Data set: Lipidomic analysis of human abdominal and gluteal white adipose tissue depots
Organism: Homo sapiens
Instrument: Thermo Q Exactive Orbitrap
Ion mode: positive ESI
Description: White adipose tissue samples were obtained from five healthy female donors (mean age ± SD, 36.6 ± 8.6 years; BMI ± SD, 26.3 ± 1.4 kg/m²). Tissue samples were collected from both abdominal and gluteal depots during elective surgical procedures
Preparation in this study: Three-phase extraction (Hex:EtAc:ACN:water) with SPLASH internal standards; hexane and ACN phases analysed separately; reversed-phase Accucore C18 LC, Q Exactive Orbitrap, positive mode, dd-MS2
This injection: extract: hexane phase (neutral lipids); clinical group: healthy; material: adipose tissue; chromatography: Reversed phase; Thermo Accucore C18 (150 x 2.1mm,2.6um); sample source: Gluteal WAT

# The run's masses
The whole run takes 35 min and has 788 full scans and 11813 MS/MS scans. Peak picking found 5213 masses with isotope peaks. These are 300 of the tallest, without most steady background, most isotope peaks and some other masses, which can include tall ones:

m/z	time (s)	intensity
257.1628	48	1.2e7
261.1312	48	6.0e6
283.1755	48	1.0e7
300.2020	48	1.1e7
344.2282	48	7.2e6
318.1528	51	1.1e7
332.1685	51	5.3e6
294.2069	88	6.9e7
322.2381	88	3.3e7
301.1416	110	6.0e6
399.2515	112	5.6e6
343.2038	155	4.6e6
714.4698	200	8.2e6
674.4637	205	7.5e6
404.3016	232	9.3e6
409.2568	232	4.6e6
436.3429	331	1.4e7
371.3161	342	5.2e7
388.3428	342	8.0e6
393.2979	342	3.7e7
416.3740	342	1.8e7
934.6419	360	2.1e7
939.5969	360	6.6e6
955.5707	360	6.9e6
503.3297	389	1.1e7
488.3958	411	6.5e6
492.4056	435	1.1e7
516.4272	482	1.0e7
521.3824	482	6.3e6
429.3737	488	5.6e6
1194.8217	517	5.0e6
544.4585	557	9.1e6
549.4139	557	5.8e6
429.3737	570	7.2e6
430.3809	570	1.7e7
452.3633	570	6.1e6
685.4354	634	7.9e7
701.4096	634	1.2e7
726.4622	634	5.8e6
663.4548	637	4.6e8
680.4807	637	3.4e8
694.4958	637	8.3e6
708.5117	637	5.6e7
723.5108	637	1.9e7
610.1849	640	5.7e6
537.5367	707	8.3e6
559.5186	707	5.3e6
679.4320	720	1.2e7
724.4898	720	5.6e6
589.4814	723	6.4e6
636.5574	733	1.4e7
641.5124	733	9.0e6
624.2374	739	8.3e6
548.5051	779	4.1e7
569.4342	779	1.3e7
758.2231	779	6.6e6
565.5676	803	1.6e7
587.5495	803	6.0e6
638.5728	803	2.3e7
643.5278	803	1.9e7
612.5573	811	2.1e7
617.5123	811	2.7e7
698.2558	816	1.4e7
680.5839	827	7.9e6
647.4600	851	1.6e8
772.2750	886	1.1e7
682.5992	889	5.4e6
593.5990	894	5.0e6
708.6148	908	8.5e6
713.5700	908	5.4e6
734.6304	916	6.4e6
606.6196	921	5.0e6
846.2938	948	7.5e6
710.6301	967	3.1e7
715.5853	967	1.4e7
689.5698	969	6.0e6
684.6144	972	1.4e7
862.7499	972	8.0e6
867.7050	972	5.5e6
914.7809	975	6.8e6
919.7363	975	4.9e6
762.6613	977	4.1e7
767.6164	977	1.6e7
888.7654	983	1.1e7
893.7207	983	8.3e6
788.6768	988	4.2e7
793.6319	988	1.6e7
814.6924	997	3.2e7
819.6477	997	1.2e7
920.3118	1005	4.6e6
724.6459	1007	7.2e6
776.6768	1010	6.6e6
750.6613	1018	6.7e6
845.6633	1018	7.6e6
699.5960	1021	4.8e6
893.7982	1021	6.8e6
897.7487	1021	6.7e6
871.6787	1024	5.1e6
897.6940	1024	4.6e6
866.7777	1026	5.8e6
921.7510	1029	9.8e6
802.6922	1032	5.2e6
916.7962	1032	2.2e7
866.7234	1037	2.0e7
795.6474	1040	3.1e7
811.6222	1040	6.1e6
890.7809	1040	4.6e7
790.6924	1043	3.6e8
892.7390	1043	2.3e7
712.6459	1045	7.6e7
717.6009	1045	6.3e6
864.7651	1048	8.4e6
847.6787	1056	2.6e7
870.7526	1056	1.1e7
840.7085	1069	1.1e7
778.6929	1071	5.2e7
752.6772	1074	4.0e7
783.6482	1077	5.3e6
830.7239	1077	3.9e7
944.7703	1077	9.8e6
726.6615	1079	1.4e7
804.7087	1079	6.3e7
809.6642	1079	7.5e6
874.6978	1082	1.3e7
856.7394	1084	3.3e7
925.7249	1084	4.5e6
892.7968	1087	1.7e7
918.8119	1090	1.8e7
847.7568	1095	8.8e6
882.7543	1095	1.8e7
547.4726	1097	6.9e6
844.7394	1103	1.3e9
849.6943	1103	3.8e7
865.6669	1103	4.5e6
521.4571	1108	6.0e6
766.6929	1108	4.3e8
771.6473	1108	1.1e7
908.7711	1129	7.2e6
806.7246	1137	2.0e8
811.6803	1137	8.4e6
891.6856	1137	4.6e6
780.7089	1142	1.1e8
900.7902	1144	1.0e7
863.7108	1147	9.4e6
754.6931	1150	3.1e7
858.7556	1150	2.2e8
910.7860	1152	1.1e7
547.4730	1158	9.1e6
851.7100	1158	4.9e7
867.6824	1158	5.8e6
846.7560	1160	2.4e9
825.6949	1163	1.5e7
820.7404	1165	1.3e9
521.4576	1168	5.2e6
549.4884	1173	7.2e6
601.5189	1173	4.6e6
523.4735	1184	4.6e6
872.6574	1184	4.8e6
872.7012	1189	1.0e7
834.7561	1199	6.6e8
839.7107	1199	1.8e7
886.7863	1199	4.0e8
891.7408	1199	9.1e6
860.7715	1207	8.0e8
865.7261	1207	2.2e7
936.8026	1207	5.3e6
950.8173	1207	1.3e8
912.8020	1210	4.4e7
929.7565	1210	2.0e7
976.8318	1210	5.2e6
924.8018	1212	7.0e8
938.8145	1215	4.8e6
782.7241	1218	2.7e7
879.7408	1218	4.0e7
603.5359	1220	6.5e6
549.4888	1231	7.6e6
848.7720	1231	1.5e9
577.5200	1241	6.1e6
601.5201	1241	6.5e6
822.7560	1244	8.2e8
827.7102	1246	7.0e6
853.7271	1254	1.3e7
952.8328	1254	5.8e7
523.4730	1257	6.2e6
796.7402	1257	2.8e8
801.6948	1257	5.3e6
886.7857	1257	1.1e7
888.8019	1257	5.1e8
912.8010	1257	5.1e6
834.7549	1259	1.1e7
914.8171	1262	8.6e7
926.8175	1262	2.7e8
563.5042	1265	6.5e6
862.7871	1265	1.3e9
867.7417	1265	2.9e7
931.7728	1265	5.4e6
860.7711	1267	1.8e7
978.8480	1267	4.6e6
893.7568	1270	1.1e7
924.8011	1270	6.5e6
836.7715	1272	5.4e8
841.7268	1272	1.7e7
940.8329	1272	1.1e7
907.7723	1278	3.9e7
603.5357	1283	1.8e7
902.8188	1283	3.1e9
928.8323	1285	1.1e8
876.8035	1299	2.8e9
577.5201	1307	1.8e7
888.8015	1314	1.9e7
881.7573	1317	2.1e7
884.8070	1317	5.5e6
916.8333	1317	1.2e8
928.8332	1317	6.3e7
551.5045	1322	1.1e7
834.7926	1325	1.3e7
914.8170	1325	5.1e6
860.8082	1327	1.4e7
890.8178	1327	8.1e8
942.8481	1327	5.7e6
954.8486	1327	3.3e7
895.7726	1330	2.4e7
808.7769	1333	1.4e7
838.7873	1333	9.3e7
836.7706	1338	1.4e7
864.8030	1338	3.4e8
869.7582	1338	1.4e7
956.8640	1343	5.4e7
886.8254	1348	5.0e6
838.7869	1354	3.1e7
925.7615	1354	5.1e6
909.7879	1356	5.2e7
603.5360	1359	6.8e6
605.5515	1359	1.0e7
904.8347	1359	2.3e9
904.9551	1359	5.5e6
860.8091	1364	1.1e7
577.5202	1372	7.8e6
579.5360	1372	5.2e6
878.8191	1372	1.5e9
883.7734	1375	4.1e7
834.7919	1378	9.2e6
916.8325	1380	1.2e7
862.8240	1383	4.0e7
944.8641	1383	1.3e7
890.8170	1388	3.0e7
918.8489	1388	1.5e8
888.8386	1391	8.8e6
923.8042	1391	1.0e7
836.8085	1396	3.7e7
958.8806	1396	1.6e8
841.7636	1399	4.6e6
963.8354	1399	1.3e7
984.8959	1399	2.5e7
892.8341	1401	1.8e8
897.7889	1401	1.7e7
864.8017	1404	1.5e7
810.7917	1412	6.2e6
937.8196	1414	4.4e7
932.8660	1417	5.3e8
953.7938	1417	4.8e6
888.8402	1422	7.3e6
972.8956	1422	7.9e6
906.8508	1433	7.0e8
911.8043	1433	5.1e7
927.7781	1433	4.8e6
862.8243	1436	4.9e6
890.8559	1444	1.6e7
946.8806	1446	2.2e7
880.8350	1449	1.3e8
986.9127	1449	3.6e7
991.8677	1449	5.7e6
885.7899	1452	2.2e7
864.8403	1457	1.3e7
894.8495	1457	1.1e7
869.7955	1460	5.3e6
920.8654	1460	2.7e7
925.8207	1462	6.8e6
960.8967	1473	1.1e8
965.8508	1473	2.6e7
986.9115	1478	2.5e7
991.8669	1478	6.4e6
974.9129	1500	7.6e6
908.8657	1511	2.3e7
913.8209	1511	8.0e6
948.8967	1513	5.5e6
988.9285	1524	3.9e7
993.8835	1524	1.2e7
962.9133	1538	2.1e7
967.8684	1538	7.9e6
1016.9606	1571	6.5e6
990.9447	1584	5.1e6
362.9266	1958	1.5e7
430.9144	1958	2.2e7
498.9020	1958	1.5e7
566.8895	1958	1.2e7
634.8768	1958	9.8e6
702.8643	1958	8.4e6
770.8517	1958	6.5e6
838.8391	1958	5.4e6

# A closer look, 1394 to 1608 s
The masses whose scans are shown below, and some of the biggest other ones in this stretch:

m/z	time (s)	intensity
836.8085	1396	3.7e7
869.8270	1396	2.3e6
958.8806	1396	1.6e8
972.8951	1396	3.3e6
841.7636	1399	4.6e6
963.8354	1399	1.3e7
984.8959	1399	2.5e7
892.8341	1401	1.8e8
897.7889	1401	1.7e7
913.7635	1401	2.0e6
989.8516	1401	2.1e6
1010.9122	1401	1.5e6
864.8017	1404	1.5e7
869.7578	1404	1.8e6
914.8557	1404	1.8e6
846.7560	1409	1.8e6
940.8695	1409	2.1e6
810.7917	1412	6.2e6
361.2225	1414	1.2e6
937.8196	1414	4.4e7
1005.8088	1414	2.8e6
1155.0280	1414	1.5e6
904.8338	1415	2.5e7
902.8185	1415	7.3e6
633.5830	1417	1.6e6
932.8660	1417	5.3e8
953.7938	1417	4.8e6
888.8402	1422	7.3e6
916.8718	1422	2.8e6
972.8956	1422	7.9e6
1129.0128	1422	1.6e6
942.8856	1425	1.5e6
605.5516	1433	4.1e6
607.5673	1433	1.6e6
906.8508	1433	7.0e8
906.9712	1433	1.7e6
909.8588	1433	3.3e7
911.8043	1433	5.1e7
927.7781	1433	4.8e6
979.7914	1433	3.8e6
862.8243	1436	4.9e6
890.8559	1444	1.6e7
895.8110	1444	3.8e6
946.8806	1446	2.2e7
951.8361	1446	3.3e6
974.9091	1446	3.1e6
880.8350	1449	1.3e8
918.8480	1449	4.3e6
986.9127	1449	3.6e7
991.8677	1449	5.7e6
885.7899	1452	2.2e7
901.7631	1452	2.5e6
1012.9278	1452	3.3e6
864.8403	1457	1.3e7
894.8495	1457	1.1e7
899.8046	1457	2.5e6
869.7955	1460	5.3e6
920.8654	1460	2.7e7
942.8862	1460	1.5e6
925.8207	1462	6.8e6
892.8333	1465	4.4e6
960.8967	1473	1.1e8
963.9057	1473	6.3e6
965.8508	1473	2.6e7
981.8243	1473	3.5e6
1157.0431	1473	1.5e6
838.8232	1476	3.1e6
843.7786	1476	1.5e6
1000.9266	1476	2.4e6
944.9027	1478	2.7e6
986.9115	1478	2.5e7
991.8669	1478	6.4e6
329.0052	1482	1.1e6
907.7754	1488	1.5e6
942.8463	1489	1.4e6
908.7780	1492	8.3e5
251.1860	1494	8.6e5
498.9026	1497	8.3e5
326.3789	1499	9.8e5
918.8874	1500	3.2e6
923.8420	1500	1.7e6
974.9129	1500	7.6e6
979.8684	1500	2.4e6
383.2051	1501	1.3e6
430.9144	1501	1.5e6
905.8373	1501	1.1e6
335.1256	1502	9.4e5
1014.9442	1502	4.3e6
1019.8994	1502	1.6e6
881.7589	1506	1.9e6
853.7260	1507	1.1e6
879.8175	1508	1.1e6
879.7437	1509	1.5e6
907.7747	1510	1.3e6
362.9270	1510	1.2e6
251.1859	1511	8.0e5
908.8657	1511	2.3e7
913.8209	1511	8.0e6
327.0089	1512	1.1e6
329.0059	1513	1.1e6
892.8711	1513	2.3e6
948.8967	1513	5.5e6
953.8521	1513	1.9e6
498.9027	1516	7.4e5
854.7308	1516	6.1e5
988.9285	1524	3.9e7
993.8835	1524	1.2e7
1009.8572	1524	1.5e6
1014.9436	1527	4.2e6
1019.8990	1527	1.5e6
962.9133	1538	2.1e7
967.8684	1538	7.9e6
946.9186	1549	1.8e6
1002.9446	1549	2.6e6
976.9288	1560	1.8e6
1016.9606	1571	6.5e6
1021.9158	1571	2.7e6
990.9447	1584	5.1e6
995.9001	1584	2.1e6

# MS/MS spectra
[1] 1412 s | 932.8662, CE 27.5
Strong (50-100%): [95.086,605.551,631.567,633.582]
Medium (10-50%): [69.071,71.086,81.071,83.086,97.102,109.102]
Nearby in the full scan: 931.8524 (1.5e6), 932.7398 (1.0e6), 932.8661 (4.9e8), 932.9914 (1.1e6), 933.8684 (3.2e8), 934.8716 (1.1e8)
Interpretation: Level 3: TG 56:2 | C59H110O6 | [M+NH4]+.
Fragment ions: 69.071: C5H9+; 71.086: C5H11+; 81.071: C6H9+; 83.086: C6H11+; 95.086: C7H11+; 97.102: C7H13+; 109.102: C8H13+; 605.551: C39H73O4+; 631.567: C41H75O4+; 633.582: C41H77O4+

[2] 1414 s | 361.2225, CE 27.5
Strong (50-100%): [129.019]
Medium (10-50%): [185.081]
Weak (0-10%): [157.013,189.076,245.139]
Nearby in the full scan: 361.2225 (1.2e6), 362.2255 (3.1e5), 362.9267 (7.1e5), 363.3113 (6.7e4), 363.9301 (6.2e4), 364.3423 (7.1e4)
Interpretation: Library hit: Tributyl citrate; C18H32O7; [M+H]+; CCCCOC(=O)CC(O)(CC(=O)OCCCC)C(=O)OCCCC. Belongs to Carboxylic acids and derivatives.
Fragment ions: 129.019: C5H5O4+; 157.013: C6H5O5+; 185.081: C9H13O4+

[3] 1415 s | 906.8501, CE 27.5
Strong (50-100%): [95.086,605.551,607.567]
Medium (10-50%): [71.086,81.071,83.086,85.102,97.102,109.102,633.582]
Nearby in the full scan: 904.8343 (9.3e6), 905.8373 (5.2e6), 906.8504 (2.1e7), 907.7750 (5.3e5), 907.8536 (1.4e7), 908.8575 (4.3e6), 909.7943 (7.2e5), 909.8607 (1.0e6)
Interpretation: Lipid: TG 54:1 (C57H108O6, [M+NH4]+).
Fragment ions: 71.086: C5H11+; 81.071: C6H9+; 83.086: C6H11+; 85.102: C6H13+; 95.086: C7H11+; 97.102: C7H13+; 109.102: C8H13+; 605.551: C39H73O4+; 633.582: C41H77O4+

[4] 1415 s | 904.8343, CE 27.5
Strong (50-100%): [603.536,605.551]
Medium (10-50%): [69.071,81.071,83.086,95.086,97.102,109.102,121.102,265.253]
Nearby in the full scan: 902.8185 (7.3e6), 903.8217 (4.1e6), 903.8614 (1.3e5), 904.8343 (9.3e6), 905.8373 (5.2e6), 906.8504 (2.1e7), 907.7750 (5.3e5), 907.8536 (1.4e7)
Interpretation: Lipid: TG 54:2 (C57H106O6, [M+NH4]+).
Fragment ions: 69.071: C5H9+; 81.071: C6H9+; 83.086: C6H11+; 95.086: C7H11+; 97.102: C7H13+; 109.102: C8H13+; 265.253: C18H33O+; 603.536: C39H71O4+

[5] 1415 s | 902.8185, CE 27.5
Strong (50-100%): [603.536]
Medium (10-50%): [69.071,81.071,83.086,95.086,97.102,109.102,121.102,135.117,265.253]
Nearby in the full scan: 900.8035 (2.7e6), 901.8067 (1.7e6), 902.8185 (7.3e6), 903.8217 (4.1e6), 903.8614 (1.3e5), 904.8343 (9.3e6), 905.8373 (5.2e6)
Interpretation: triacylglycerol; TG 54:3; C57H104O6; [M+NH4]+.
Fragment ions: 69.071: C5H9+; 81.071: C6H9+; 83.086: C6H11+; 95.086: C7H11+; 97.102: C7H13+; 109.102: C8H13+; 265.253: C18H33O+; 603.536: C39H71O4+

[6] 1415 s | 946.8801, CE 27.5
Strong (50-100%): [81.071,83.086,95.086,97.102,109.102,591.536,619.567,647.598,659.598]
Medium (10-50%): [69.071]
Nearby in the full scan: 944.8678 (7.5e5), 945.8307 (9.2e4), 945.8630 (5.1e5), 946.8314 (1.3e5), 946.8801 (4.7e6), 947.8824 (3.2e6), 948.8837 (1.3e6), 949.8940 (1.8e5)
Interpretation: Lipid: TG 57:2 (C60H112O6, [M+NH4]+).
Fragment ions: 69.071: C5H9+; 81.071: C6H9+; 83.086: C6H11+; 95.086: C7H11+; 97.102: C7H13+; 109.102: C8H13+; 591.536: C38H71O4+; 619.567: C40H75O4+; 647.598: C42H79O4+; 659.598: C43H79O4+

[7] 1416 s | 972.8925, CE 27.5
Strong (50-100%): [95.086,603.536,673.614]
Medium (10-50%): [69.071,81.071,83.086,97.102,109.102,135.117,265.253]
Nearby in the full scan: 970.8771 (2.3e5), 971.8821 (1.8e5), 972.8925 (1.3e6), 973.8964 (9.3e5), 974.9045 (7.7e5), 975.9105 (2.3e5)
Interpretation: Lipid: TG 59:3 (C62H114O6, [M+NH4]+). Sum composition; the individual chains are not resolved.
Fragment ions: 69.071: C5H9+; 81.071: C6H9+; 83.086: C6H11+; 95.086: C7H11+; 97.102: C7H13+; 109.102: C8H13+; 265.253: C18H33O+; 603.536: C39H71O4+; 673.614: C44H81O4+

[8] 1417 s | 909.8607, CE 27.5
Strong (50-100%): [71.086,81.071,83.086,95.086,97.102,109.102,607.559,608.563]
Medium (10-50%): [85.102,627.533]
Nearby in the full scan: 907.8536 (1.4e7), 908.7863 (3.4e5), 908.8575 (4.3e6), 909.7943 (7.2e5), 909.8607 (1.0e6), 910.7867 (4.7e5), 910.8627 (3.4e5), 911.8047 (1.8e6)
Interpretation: Composition C56H113N2O6+; not identified further. Another ion of the same compound would help confirm this. Estimated probability 0.97.
Fragment ions: 71.086: C5H11+; 81.071: C6H9+; 83.086: C6H11+; 85.102: C6H13+; 95.086: C7H11+; 97.102: C7H13+; 109.102: C8H13+; 608.563: C38H74NO4+; 627.533: C36H71N2O6+

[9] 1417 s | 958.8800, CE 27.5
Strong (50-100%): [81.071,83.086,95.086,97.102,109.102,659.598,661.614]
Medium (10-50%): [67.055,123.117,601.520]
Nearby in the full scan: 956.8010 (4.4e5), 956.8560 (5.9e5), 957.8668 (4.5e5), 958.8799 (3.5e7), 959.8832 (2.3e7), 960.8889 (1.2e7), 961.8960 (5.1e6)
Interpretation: Lipid: TG 58:3 (C61H112O6, [M+NH4]+).
Fragment ions: 67.055: C5H7+; 81.071: C6H9+; 83.086: C6H11+; 95.086: C7H11+; 97.102: C7H13+; 109.102: C8H13+; 601.520: C39H69O4+; 659.598: C43H79O4+; 661.614: C43H81O4+

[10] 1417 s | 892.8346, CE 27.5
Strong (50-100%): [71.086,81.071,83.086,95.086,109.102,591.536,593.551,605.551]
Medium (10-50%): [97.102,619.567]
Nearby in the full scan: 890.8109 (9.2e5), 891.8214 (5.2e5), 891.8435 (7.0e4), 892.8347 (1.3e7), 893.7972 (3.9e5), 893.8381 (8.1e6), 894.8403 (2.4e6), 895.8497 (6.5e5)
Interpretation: Lipid: TG 53:1 (C56H106O6, [M+NH4]+).
Fragment ions: 71.086: C5H11+; 81.071: C6H9+; 83.086: C6H11+; 95.086: C7H11+; 97.102: C7H13+; 109.102: C8H13+; 591.536: C38H71O4+; 593.551: C38H73O4+; 605.551: C39H73O4+; 619.567: C40H75O4+

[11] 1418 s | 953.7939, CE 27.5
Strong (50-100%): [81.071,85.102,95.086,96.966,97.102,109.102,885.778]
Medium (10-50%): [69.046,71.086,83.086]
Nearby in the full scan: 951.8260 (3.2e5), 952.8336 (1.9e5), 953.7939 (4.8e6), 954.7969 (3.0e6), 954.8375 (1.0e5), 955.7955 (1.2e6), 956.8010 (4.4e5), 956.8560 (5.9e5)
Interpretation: Elutes with scan 1, and the two masses fit one molecule, C59H110O6, as [M+NH4]+ there and [M+K]+ here. The ion is then C59H110KO6+.
Fragment ions: 71.086: C5H11+; 81.071: C6H9+; 83.086: C6H11+; 85.102: C6H13+; 95.086: C7H11+; 97.102: C7H13+; 109.102: C8H13+

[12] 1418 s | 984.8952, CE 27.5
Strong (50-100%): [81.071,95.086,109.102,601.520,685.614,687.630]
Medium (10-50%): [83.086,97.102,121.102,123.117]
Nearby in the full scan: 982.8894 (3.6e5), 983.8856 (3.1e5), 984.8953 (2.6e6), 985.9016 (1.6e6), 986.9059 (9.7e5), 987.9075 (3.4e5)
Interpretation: Lipid: TG 60:4 (C63H114O6, [M+NH4]+).
Fragment ions: 81.071: C6H9+; 83.086: C6H11+; 95.086: C7H11+; 97.102: C7H13+; 109.102: C8H13+; 601.520: C39H69O4+; 685.614: C45H81O4+; 687.630: C45H83O4+

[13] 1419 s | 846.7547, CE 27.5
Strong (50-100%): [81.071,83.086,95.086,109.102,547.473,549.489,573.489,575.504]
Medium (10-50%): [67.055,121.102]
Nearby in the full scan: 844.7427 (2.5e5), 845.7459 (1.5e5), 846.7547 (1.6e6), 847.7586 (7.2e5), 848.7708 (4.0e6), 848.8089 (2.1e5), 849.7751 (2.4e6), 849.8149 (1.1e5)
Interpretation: [M+NH4]+ of TG 50:3, C53H96O6 (rule-based lipid annotation).
Fragment ions: 67.055: C5H7+; 81.071: C6H9+; 83.086: C6H11+; 95.086: C7H11+; 109.102: C8H13+; 547.473: C35H63O4+; 549.489: C35H65O4+; 573.489: C37H65O4+; 575.504: C37H67O4+

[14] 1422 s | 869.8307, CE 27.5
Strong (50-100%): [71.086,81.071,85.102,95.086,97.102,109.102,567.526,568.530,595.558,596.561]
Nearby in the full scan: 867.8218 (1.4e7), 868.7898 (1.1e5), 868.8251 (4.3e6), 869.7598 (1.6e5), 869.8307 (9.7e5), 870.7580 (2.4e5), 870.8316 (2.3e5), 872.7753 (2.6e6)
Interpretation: Fragments with one fitting formula: 109.102 C8H13+, 97.102 C7H13+, 95.086 C7H11+, 85.102 C6H13+, 81.071 C6H9+, 71.086 C5H11+.

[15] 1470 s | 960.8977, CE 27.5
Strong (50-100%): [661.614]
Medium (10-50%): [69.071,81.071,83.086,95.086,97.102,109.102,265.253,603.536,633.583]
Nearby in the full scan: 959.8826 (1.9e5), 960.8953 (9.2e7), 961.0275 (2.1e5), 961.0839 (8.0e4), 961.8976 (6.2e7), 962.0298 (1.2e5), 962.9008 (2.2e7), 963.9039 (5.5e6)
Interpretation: [M+NH4]+ of TG 58:2, C61H114O6 (rule-based lipid annotation). Only the total of carbons and double bonds is known.
Fragment ions: 69.071: C5H9+; 81.071: C6H9+; 83.086: C6H11+; 95.086: C7H11+; 97.102: C7H13+; 109.102: C8H13+; 265.253: C18H33O+; 603.536: C39H71O4+; 633.583: C41H77O4+; 661.614: C43H81O4+

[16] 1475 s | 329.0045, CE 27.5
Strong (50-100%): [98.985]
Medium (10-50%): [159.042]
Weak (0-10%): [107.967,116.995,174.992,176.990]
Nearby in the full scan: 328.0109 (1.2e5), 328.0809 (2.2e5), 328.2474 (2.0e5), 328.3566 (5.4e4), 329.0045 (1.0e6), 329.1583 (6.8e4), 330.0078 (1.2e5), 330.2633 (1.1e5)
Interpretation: Best ion formula, uncertain: C9H19Cl3O4P+. What was isolated is the M+2 isotope of that ion.

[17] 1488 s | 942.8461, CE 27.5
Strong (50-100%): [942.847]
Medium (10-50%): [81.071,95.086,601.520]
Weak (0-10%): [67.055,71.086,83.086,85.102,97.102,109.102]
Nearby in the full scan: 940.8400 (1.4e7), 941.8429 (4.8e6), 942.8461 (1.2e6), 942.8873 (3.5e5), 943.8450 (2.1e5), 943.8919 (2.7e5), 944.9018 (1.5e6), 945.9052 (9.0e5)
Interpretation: Composition C58H113NNaO6+; not identified further. Another ion of the same compound would help confirm this. Estimated probability 0.93.
Fragment ions: 67.055: C5H7+; 71.086: C5H11+; 81.071: C6H9+; 83.086: C6H11+; 85.102: C6H13+; 95.086: C7H11+; 97.102: C7H13+; 109.102: C8H13+; 601.520: C37H70NaO4+; 942.847: C58H113NNaO6+ (precursor)

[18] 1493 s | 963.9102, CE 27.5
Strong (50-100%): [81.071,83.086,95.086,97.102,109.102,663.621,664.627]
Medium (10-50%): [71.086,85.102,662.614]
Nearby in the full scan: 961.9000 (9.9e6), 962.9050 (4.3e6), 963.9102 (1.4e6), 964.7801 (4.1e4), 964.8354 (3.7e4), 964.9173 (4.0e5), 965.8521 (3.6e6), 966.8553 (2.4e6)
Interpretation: Best ion formula, uncertain: C60H119N2O6+. Another ion of the same compound would help confirm this. Estimated probability 0.61.
Fragment ions: 71.086: C5H11+; 81.071: C6H9+; 83.086: C6H11+; 85.102: C6H13+; 95.086: C7H11+; 97.102: C7H13+; 109.102: C8H13+; 662.614: C42H80NO4+; 664.627: C42H82NO4+

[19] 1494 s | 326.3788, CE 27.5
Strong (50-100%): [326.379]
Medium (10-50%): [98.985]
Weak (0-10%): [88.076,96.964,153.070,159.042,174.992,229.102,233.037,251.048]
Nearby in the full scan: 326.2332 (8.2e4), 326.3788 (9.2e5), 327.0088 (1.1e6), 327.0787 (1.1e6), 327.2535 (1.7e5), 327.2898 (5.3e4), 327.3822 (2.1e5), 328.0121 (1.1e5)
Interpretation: Best ion formula, uncertain: C22H48N+.

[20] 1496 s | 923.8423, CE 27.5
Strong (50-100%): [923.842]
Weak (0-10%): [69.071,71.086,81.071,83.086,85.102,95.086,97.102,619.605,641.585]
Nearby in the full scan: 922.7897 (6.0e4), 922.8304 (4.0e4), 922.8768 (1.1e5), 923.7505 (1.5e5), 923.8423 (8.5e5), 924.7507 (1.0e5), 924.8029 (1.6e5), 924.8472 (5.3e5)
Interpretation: Best ion formula, uncertain: C59H112NaO5+. Estimated probability 0.69.
Fragment ions: 69.071: C5H9+; 71.086: C5H11+; 81.071: C6H9+; 83.086: C6H11+; 85.102: C6H13+; 95.086: C7H11+; 97.102: C7H13+; 641.585: C41H78NaO3+; 923.842: C59H112NaO5+ (precursor)

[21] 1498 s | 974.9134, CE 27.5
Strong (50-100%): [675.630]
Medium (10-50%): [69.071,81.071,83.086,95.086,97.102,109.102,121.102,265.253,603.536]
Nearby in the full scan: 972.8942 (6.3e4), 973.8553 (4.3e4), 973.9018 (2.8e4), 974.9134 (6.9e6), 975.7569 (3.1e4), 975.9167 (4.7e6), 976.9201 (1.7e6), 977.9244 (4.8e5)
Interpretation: triacylglycerol; TG 59:2; C62H116O6; [M+NH4]+.
Fragment ions: 69.071: C5H9+; 81.071: C6H9+; 83.086: C6H11+; 95.086: C7H11+; 97.102: C7H13+; 109.102: C8H13+; 265.253: C18H33O+; 603.536: C39H71O4+; 675.630: C44H83O4+

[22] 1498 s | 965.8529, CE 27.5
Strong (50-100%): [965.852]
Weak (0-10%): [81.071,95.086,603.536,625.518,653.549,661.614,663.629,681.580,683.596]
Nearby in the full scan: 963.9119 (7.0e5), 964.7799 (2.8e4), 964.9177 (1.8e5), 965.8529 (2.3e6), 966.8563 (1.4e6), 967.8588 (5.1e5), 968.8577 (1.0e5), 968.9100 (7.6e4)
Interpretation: This mass peaks at the same time as that of scan 15, and the two masses fit one molecule, C61H114O6, as [M+NH4]+ there and [M+Na]+ here. So this ion is probably C61H114NaO6+.
Fragment ions: 81.071: C6H9+; 95.086: C7H11+; 625.518: C39H70NaO4+; 653.549: C41H74NaO4+; 663.629: C41H84NaO4+; 683.596: C43H80NaO4+; 965.852: C61H114NaO6+ (precursor)

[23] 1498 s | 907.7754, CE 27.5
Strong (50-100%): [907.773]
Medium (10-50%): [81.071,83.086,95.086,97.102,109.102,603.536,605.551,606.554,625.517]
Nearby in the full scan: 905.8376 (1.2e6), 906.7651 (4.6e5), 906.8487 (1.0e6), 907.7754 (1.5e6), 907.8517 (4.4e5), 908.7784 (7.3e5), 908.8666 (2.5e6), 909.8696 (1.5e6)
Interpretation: Composition C57H104NaO6+; not identified further. Estimated probability 0.96. Likely class: Glycerolipids.
Fragment ions: 81.071: C6H9+; 83.086: C6H11+; 95.086: C7H11+; 97.102: C7H13+; 109.102: C8H13+; 605.551: C37H74NaO4+; 907.773: C57H104NaO6+ (precursor)

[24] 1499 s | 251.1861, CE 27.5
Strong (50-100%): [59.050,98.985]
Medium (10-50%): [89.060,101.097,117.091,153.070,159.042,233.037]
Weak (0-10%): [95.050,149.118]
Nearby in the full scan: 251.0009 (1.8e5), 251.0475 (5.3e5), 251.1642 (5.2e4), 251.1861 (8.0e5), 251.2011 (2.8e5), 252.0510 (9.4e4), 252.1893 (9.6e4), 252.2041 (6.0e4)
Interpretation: Likely formula C12H26O5 ([M+H]+, ion C12H27O5+). The spectrum may be mixed.

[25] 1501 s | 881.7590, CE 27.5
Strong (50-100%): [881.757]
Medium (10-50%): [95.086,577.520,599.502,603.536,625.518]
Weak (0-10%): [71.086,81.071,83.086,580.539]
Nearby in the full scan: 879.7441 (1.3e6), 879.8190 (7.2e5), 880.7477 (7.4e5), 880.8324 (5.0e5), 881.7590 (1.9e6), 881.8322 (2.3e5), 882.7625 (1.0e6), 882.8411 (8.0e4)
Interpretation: Likely formula C55H102O6 ([M+Na]+, ion C55H102NaO6+). Estimated probability 0.85. Likely class: Glycerolipids. This scan alone may not settle the call.
Fragment ions: 71.086: C5H11+; 81.071: C6H9+; 83.086: C6H11+; 95.086: C7H11+; 599.502: C37H68NaO4+; 625.518: C39H70NaO4+; 881.757: C55H102NaO6+ (precursor)

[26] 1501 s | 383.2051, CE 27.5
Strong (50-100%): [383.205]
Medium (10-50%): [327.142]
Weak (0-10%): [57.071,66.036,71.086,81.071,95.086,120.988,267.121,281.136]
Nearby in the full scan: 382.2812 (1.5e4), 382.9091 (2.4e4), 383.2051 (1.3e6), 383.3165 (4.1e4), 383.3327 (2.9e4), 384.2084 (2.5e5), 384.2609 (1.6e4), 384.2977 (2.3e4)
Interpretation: Likely Tributyl citrate, CCCCOC(=O)CC(O)(CC(=O)OCCCC)C(=O)OCCCC (C18H32O7, [M+Na]+). Estimated probability 0.85. Likely class: Carboxylic acids and derivatives.
Fragment ions: 57.071: C4H9+ from *CCCC; 71.086: C5H11+; 81.071: C6H9+; 95.086: C7H11+; 267.121: C12H20NaO5+; 281.136: C13H22NaO5+; 327.142: C14H24NaO7+; 383.205: C18H32NaO7+ (precursor)
Possible structures for C18H32O7 [M+Na]+ (probability): 0.85 Tributyl citrate, CCCCOC(=O)CC(O)(CC(=O)OCCCC)C(=O)OCCCC; 0.06 tris(2-methylpropyl) 2-hydroxypropane-1,2,3-tricarboxylate, CC(C)COC(=O)CC(O)(CC(=O)OCC(C)C)C(=O)OCC(C)C; 0.09 other

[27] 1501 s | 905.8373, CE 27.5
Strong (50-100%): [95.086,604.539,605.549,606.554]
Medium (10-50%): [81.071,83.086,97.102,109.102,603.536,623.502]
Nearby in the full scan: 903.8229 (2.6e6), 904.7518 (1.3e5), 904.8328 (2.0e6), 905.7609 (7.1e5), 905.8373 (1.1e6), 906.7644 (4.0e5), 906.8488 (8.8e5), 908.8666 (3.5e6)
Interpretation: Fragments with one fitting formula: 109.102 C8H13+, 97.102 C7H13+, 95.086 C7H11+, 83.086 C6H11+, 81.071 C6H9+.

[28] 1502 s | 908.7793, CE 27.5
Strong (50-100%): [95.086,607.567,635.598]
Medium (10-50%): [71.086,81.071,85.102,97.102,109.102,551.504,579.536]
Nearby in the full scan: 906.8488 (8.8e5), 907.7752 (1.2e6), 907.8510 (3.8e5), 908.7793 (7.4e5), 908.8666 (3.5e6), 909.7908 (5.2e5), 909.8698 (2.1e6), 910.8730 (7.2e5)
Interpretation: Best ion formula, uncertain: C57H104NaO6+. The spectrum may be mixed.

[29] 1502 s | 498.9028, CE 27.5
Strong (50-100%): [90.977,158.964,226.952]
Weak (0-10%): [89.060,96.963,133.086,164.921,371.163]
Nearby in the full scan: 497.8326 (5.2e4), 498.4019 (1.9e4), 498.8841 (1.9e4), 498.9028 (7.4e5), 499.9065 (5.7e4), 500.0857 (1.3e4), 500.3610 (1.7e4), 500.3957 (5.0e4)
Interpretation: Likely salt cluster ion. Estimated probability 0.80.

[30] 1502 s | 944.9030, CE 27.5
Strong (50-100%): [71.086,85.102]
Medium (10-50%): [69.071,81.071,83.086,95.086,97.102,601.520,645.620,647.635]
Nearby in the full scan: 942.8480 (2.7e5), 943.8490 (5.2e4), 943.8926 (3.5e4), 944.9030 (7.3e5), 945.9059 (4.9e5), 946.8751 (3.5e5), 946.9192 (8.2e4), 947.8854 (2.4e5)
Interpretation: Best ion formula, uncertain: C61H118NO5+.
Fragment ions: 69.071: C5H9+; 71.086: C5H11+; 81.071: C6H9+; 83.086: C6H11+; 85.102: C6H13+; 95.086: C7H11+; 97.102: C7H13+; 645.620: C43H81O3+; 647.635: C43H83O3+

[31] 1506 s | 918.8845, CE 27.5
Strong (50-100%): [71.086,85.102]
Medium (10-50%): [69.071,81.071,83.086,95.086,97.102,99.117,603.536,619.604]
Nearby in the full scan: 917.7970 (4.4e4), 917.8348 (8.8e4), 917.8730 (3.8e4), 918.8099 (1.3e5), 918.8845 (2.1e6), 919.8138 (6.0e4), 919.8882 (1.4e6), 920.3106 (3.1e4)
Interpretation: Best ion formula, uncertain: C59H116NO5+.
Fragment ions: 69.071: C5H9+; 71.086: C5H11+; 81.071: C6H9+; 83.086: C6H11+; 85.102: C6H13+; 95.086: C7H11+; 97.102: C7H13+; 99.117: C7H15+; 619.604: C41H79O3+

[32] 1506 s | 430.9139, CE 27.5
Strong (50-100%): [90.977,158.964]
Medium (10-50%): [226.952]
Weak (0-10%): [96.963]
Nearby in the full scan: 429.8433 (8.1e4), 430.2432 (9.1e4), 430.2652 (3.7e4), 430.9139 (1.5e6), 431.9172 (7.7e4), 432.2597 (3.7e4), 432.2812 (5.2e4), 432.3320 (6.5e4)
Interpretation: Likely salt cluster ion. Estimated probability 0.84.

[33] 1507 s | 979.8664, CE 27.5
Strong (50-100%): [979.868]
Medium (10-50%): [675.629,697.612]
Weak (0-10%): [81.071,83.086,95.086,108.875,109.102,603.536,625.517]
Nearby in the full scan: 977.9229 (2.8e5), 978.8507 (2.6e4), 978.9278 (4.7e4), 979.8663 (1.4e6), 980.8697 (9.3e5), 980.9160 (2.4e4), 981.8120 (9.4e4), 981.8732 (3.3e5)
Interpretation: Elutes with scan 21, and together they fit one molecule, C62H116O6, as [M+NH4]+ there and [M+Na]+ here. The ion is then C62H116NaO6+.
Fragment ions: 81.071: C6H9+; 83.086: C6H11+; 95.086: C7H11+; 109.102: C8H13+; 625.517: C39H70NaO4+; 697.612: C44H82NaO4+; 979.868: C62H116NaO6+ (precursor)

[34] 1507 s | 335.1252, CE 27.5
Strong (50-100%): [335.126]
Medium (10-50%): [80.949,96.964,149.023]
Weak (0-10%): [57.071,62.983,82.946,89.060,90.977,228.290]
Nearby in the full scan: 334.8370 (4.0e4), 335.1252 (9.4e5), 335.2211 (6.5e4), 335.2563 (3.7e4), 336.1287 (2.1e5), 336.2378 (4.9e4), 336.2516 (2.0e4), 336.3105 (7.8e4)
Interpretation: Composition C19H20NaO4+; not identified further. Another ion of the same compound would help confirm this.

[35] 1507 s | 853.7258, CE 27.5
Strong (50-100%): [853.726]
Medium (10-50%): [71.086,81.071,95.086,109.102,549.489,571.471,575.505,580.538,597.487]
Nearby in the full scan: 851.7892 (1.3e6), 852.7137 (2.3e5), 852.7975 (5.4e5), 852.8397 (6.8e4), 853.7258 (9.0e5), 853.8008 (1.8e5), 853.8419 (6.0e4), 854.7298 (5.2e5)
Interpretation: Likely formula C53H98O6 ([M+Na]+, ion C53H98NaO6+). Estimated probability 0.72. Likely class: Glycerolipids.
Fragment ions: 71.086: C5H11+; 81.071: C6H9+; 95.086: C7H11+; 109.102: C8H13+; 571.471: C35H64NaO4+; 597.487: C37H66NaO4+; 853.726: C53H98NaO6+ (precursor)

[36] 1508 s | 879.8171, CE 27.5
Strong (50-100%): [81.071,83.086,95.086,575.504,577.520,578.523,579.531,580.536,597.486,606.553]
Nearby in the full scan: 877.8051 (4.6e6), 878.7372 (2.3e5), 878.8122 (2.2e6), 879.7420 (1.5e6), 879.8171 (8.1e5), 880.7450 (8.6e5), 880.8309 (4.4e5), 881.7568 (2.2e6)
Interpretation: Fragments with one fitting formula: 95.086 C7H11+, 83.086 C6H11+, 81.071 C6H9+. The spectrum may be mixed.

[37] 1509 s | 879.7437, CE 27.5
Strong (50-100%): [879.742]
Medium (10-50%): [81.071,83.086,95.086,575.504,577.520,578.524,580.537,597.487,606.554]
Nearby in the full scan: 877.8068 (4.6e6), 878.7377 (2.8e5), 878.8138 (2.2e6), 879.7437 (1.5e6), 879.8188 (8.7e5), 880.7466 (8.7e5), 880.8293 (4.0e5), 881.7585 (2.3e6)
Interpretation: Likely formula C55H100O6 ([M+Na]+, ion C55H100NaO6+). Estimated probability 0.88. Likely class: Glycerolipids. This scan alone may not settle the call.
Fragment ions: 81.071: C6H9+; 83.086: C6H11+; 95.086: C7H11+; 597.487: C37H66NaO4+; 879.742: C55H100NaO6+ (precursor)

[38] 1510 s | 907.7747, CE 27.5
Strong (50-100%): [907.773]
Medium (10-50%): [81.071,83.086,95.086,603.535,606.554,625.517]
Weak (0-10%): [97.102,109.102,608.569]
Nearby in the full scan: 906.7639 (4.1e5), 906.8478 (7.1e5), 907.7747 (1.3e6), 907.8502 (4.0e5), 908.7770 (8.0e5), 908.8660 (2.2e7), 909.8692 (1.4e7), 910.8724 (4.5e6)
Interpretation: Composition C57H104NaO6+; not identified further. Estimated probability 0.96. Likely class: Glycerolipids.
Fragment ions: 81.071: C6H9+; 83.086: C6H11+; 95.086: C7H11+; 97.102: C7H13+; 109.102: C8H13+; 907.773: C57H104NaO6+ (precursor)

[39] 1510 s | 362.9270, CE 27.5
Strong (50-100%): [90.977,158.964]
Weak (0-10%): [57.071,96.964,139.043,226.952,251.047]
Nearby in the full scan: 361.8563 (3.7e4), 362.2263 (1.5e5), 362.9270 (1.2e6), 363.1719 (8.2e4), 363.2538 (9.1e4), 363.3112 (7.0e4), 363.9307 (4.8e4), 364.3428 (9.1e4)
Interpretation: Likely salt cluster ion. Estimated probability 0.94.

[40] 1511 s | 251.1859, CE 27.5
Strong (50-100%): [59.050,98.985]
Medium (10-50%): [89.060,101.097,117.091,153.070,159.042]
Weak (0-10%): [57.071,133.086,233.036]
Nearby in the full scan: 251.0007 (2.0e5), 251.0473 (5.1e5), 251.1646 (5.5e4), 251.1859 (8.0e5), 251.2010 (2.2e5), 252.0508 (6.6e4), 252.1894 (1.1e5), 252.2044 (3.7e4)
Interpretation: Likely formula C12H26O5 ([M+H]+, ion C12H27O5+). The spectrum may be mixed.

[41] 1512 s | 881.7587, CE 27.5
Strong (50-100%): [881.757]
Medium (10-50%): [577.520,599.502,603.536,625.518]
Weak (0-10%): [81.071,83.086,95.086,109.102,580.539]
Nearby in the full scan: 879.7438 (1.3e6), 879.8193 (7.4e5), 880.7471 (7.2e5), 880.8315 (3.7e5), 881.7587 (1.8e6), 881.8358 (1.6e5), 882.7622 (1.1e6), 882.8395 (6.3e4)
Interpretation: Likely formula C55H102O6 ([M+Na]+, ion C55H102NaO6+). Estimated probability 0.89. Likely class: Glycerolipids.
Fragment ions: 81.071: C6H9+; 83.086: C6H11+; 95.086: C7H11+; 109.102: C8H13+; 599.502: C37H68NaO4+; 625.518: C39H70NaO4+; 881.757: C55H102NaO6+ (precursor)

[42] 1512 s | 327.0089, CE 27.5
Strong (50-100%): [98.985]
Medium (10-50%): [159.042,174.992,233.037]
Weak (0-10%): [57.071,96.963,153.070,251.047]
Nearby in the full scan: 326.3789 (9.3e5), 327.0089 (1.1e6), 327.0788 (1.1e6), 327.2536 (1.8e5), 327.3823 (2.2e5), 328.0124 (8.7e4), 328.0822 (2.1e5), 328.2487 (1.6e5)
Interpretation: Best ion formula, uncertain: C9H19Cl3O4P+. Estimated probability 0.88. Likely class: Organic phosphoric acids and derivatives. The spectrum may be mixed.
Fragment ions: 57.071: C4H9+

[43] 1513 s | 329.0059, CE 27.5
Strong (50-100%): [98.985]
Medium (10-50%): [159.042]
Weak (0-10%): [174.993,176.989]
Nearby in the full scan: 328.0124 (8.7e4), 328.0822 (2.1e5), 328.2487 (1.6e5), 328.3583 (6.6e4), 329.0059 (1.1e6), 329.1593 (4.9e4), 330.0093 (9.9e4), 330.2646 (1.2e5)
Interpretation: Best ion formula, uncertain: C9H19Cl3O4P+. What was isolated is the M+2 isotope of that ion.

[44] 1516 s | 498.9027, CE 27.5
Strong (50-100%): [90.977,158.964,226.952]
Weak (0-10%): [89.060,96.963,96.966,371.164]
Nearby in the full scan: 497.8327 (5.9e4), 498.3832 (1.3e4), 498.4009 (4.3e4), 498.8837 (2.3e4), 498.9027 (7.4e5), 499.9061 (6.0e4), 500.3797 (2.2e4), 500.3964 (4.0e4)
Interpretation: Likely salt cluster ion. Estimated probability 0.96.

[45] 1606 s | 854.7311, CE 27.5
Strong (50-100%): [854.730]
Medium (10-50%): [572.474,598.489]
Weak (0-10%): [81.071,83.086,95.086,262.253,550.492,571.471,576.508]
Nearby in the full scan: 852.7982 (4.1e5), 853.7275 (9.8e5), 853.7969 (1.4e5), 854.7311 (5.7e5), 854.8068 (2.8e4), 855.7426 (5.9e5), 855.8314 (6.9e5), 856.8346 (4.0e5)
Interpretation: Composition C53H98NaO6+; not identified further. Estimated probability 0.94. Likely class: Glycerolipids. What was isolated is the M+1 isotope of that ion.

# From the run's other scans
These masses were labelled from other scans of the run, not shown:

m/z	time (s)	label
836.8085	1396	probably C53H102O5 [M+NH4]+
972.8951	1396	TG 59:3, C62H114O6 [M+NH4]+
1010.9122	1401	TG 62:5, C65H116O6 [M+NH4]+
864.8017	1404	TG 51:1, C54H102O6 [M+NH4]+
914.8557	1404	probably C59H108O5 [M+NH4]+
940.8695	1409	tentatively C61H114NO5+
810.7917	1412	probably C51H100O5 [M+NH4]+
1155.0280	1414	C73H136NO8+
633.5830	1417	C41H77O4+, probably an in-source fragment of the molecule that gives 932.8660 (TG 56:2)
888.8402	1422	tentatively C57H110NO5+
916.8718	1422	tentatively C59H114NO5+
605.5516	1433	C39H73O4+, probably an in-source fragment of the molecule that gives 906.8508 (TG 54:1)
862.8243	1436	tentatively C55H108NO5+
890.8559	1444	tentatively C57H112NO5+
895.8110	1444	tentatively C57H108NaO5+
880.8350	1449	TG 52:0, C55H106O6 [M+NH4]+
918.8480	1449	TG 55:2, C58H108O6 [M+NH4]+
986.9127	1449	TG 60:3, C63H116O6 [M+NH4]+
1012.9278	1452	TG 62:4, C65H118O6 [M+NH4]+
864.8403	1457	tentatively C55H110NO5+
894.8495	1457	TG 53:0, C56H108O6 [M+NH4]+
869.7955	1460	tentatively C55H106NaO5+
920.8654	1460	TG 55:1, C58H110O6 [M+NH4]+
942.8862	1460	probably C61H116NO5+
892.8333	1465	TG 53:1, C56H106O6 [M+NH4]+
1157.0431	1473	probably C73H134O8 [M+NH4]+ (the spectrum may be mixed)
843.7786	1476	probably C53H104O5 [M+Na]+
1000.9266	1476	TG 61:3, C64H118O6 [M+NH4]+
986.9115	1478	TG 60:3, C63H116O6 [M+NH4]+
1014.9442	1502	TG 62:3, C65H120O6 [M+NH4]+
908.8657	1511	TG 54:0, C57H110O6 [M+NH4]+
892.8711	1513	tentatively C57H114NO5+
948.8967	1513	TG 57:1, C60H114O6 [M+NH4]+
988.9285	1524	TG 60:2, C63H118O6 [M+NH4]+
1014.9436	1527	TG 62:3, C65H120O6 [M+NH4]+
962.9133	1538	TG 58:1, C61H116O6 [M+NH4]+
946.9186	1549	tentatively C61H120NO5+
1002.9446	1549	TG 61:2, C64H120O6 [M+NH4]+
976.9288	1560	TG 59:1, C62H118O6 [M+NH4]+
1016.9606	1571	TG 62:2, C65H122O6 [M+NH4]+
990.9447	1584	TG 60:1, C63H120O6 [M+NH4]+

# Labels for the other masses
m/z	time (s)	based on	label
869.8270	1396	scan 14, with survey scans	probably an isotope peak of 866.8184
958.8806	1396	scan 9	TG 58:3, C61H112O6 [M+NH4]+
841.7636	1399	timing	probably [M+Na]+ of the molecule that gives 836.8085 (C53H102O5)
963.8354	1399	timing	probably [M+Na]+ of the molecule that gives 958.8806 (TG 58:3)
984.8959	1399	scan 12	TG 60:4, C63H114O6 [M+NH4]+
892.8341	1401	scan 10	TG 53:1, C56H106O6 [M+NH4]+
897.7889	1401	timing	probably [M+Na]+ of the molecule that gives 892.8341 (TG 53:1)
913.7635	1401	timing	probably [M+K]+ of the molecule that gives 892.8341 (TG 53:1)
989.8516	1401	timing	probably [M+Na]+ of the molecule that gives 984.8959 (TG 60:4)
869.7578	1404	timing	probably [M+Na]+ of the molecule that gives 864.8017 (TG 51:1)
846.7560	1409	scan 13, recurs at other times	TG 50:3, C53H96O6 [M+NH4]+ (perhaps background, or a peak's tail)
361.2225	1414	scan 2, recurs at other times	putatively Tributyl citrate, C18H32O7 [M+H]+, usually a lab contaminant (perhaps background, or a peak's tail)
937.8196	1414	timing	probably [M+Na]+ of the molecule that gives 932.8660 (TG 56:2)
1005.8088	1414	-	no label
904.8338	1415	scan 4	TG 54:2, C57H106O6 [M+NH4]+
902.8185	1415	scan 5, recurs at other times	TG 54:3, C57H104O6 [M+NH4]+ (perhaps background, or a peak's tail)
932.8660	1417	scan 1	TG 56:2, C59H110O6 [M+NH4]+
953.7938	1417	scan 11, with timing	probably [M+K]+ of the molecule that gives 932.8660 (TG 56:2)
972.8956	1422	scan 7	TG 59:3, C62H114O6 [M+NH4]+
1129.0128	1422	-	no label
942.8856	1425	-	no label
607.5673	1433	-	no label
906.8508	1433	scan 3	TG 54:1, C57H108O6 [M+NH4]+
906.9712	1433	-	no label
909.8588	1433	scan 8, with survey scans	probably an isotope peak of 906.8508, and not the ion that its scan alone suggests
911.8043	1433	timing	probably [M+Na]+ of the molecule that gives 906.8508 (TG 54:1)
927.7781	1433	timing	probably [M+K]+ of the molecule that gives 906.8508 (TG 54:1)
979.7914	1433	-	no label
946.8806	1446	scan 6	TG 57:2, C60H112O6 [M+NH4]+
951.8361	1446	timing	probably [M+Na]+ of the molecule that gives 946.8806 (TG 57:2)
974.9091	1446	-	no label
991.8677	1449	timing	probably [M+Na]+ of the molecule that gives 986.9127 (TG 60:3)
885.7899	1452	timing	probably [M+Na]+ of the molecule that gives 880.8350 (TG 52:0)
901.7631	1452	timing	probably [M+K]+ of the molecule that gives 880.8350 (TG 52:0)
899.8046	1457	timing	probably [M+Na]+ of the molecule that gives 894.8495 (TG 53:0)
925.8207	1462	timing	probably [M+Na]+ of the molecule that gives 920.8654 (TG 55:1)
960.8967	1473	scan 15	TG 58:2, C61H114O6 [M+NH4]+
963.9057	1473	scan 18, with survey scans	probably an isotope peak of 960.8967, and not the ion that its scan alone suggests
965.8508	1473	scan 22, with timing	probably [M+Na]+ of the molecule that gives 960.8967 (TG 58:2)
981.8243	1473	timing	probably [M+K]+ of the molecule that gives 960.8967 (TG 58:2)
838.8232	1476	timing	probably [M+NH4]+ of the molecule that gives 843.7786 (C53H104O5)
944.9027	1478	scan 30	tentatively C61H118NO5+
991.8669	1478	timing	probably [M+Na]+ of the molecule that gives 986.9115 (TG 60:3)
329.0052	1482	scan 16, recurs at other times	perhaps an isotope peak of C9H19Cl3O4P+ (perhaps background, or a peak's tail)
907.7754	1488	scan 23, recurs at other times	C57H104NaO6+ (perhaps background, or a peak's tail)
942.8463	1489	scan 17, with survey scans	probably an isotope peak of 939.8368, and not the ion that its scan alone suggests
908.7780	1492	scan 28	perhaps an isotope peak of C57H104NaO6+
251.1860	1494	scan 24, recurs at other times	probably C12H26O5 [M+H]+ (the spectrum may be mixed) (perhaps background, or a peak's tail)
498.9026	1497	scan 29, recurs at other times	probably a salt cluster ion (perhaps background, or a peak's tail)
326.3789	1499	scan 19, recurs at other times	tentatively C22H48N+ (perhaps background, or a peak's tail)
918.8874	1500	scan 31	tentatively C59H116NO5+
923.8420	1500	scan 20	tentatively C59H112NaO5+
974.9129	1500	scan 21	TG 59:2, C62H116O6 [M+NH4]+
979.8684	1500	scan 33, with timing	probably [M+Na]+ of the molecule that gives 974.9129 (TG 59:2)
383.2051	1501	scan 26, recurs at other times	likely Tributyl citrate, C18H32O7 [M+Na]+, usually a lab contaminant (perhaps background, or a peak's tail)
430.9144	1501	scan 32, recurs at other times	probably a salt cluster ion (perhaps background, or a peak's tail)
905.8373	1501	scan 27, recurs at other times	no label (perhaps background, or a peak's tail)
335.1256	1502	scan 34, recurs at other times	probably C19H20NaO4+ (perhaps background, or a peak's tail)
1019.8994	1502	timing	probably [M+Na]+ of the molecule that gives 1014.9442 (TG 62:3)
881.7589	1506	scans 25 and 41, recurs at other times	probably C55H102O6 [M+Na]+ (perhaps background, or a peak's tail)
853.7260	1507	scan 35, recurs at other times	probably C53H98O6 [M+Na]+ (perhaps background, or a peak's tail)
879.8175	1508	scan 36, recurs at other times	no label (perhaps background, or a peak's tail)
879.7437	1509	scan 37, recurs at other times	probably C55H100O6 [M+Na]+ (perhaps background, or a peak's tail)
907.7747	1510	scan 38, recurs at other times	C57H104NaO6+ (perhaps background, or a peak's tail)
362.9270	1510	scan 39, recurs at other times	probably a salt cluster ion (perhaps background, or a peak's tail)
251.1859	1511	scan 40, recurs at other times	probably C12H26O5 [M+H]+ (the spectrum may be mixed) (perhaps background, or a peak's tail)
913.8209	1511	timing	probably [M+Na]+ of the molecule that gives 908.8657 (TG 54:0)
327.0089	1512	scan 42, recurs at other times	tentatively C9H19Cl3O4P+ (the spectrum may be mixed) (perhaps background, or a peak's tail)
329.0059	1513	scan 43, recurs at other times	perhaps an isotope peak of C9H19Cl3O4P+ (perhaps background, or a peak's tail)
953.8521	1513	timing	probably [M+Na]+ of the molecule that gives 948.8967 (TG 57:1)
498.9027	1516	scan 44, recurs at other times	probably a salt cluster ion (perhaps background, or a peak's tail)
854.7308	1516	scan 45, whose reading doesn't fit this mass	no label
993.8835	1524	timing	probably [M+Na]+ of the molecule that gives 988.9285 (TG 60:2)
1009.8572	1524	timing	probably [M+K]+ of the molecule that gives 988.9285 (TG 60:2)
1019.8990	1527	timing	probably [M+Na]+ of the molecule that gives 1014.9436 (TG 62:3)
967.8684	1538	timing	probably [M+Na]+ of the molecule that gives 962.9133 (TG 58:1)
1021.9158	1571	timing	probably [M+Na]+ of the molecule that gives 1016.9606 (TG 62:2)
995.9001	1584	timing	probably [M+Na]+ of the molecule that gives 990.9447 (TG 60:1)

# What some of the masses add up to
- At 1396 s, 2 masses probably come from one molecule, TG 58:3 (C61H112O6): 958.8806 [M+NH4]+ and 963.8354 [M+Na]+.
- At 1396 s, 2 masses probably come from one molecule, C53H102O5: 836.8085 [M+NH4]+ and 841.7636 [M+Na]+.
- At 1399 s, 2 masses probably come from one molecule, TG 60:4 (C63H114O6): 984.8959 [M+NH4]+ and 989.8516 [M+Na]+.
- At 1401 s, 3 masses probably come from one molecule, TG 53:1 (C56H106O6): 892.8341 [M+NH4]+, 897.7889 [M+Na]+ and 913.7635 [M+K]+.
- At 1404 s, 2 masses probably come from one molecule, TG 51:1 (C54H102O6): 864.8017 [M+NH4]+ and 869.7578 [M+Na]+.
- At 1417 s, 4 masses probably come from one molecule, TG 56:2 (C59H110O6): 932.8660 [M+NH4]+, 937.8196 [M+Na]+, 953.7938 [M+K]+ and 633.5830 fragment.
- At 1433 s, 4 masses probably come from one molecule, TG 54:1 (C57H108O6): 906.8508 [M+NH4]+, 911.8043 [M+Na]+, 927.7781 [M+K]+ and 605.5516 fragment.
- At 1446 s, 2 masses probably come from one molecule, TG 57:2 (C60H112O6): 946.8806 [M+NH4]+ and 951.8361 [M+Na]+.
- At 1449 s, 3 masses probably come from one molecule, TG 52:0 (C55H106O6): 880.8350 [M+NH4]+, 885.7899 [M+Na]+ and 901.7631 [M+K]+.
- At 1449 s, 2 masses probably come from one molecule, TG 60:3 (C63H116O6): 986.9127 [M+NH4]+ and 991.8677 [M+Na]+.
- At 1457 s, 2 masses probably come from one molecule, TG 53:0 (C56H108O6): 894.8495 [M+NH4]+ and 899.8046 [M+Na]+.
- At 1460 s, 2 masses probably come from one molecule, TG 55:1 (C58H110O6): 920.8654 [M+NH4]+ and 925.8207 [M+Na]+.
- At 1473 s, 3 masses probably come from one molecule, TG 58:2 (C61H114O6): 960.8967 [M+NH4]+, 965.8508 [M+Na]+ and 981.8243 [M+K]+.
- At 1476 s, 2 masses probably come from one molecule, C53H104O5: 843.7786 [M+Na]+ and 838.8232 [M+NH4]+.
- At 1478 s, 2 masses probably come from one molecule, TG 60:3 (C63H116O6): 986.9115 [M+NH4]+ and 991.8669 [M+Na]+.
- At 1500 s, 2 masses probably come from one molecule, TG 59:2 (C62H116O6): 974.9129 [M+NH4]+ and 979.8684 [M+Na]+.
- At 1502 s, 2 masses probably come from one molecule, TG 62:3 (C65H120O6): 1014.9442 [M+NH4]+ and 1019.8994 [M+Na]+.
- At 1511 s, 2 masses probably come from one molecule, TG 54:0 (C57H110O6): 908.8657 [M+NH4]+ and 913.8209 [M+Na]+.
- At 1513 s, 2 masses probably come from one molecule, TG 57:1 (C60H114O6): 948.8967 [M+NH4]+ and 953.8521 [M+Na]+.
- At 1524 s, 3 masses probably come from one molecule, TG 60:2 (C63H118O6): 988.9285 [M+NH4]+, 993.8835 [M+Na]+ and 1009.8572 [M+K]+.
- At 1527 s, 2 masses probably come from one molecule, TG 62:3 (C65H120O6): 1014.9436 [M+NH4]+ and 1019.8990 [M+Na]+.
- At 1538 s, 2 masses probably come from one molecule, TG 58:1 (C61H116O6): 962.9133 [M+NH4]+ and 967.8684 [M+Na]+.
- At 1571 s, 2 masses probably come from one molecule, TG 62:2 (C65H122O6): 1016.9606 [M+NH4]+ and 1021.9158 [M+Na]+.
- At 1584 s, 2 masses probably come from one molecule, TG 60:1 (C63H120O6): 990.9447 [M+NH4]+ and 995.9001 [M+Na]+.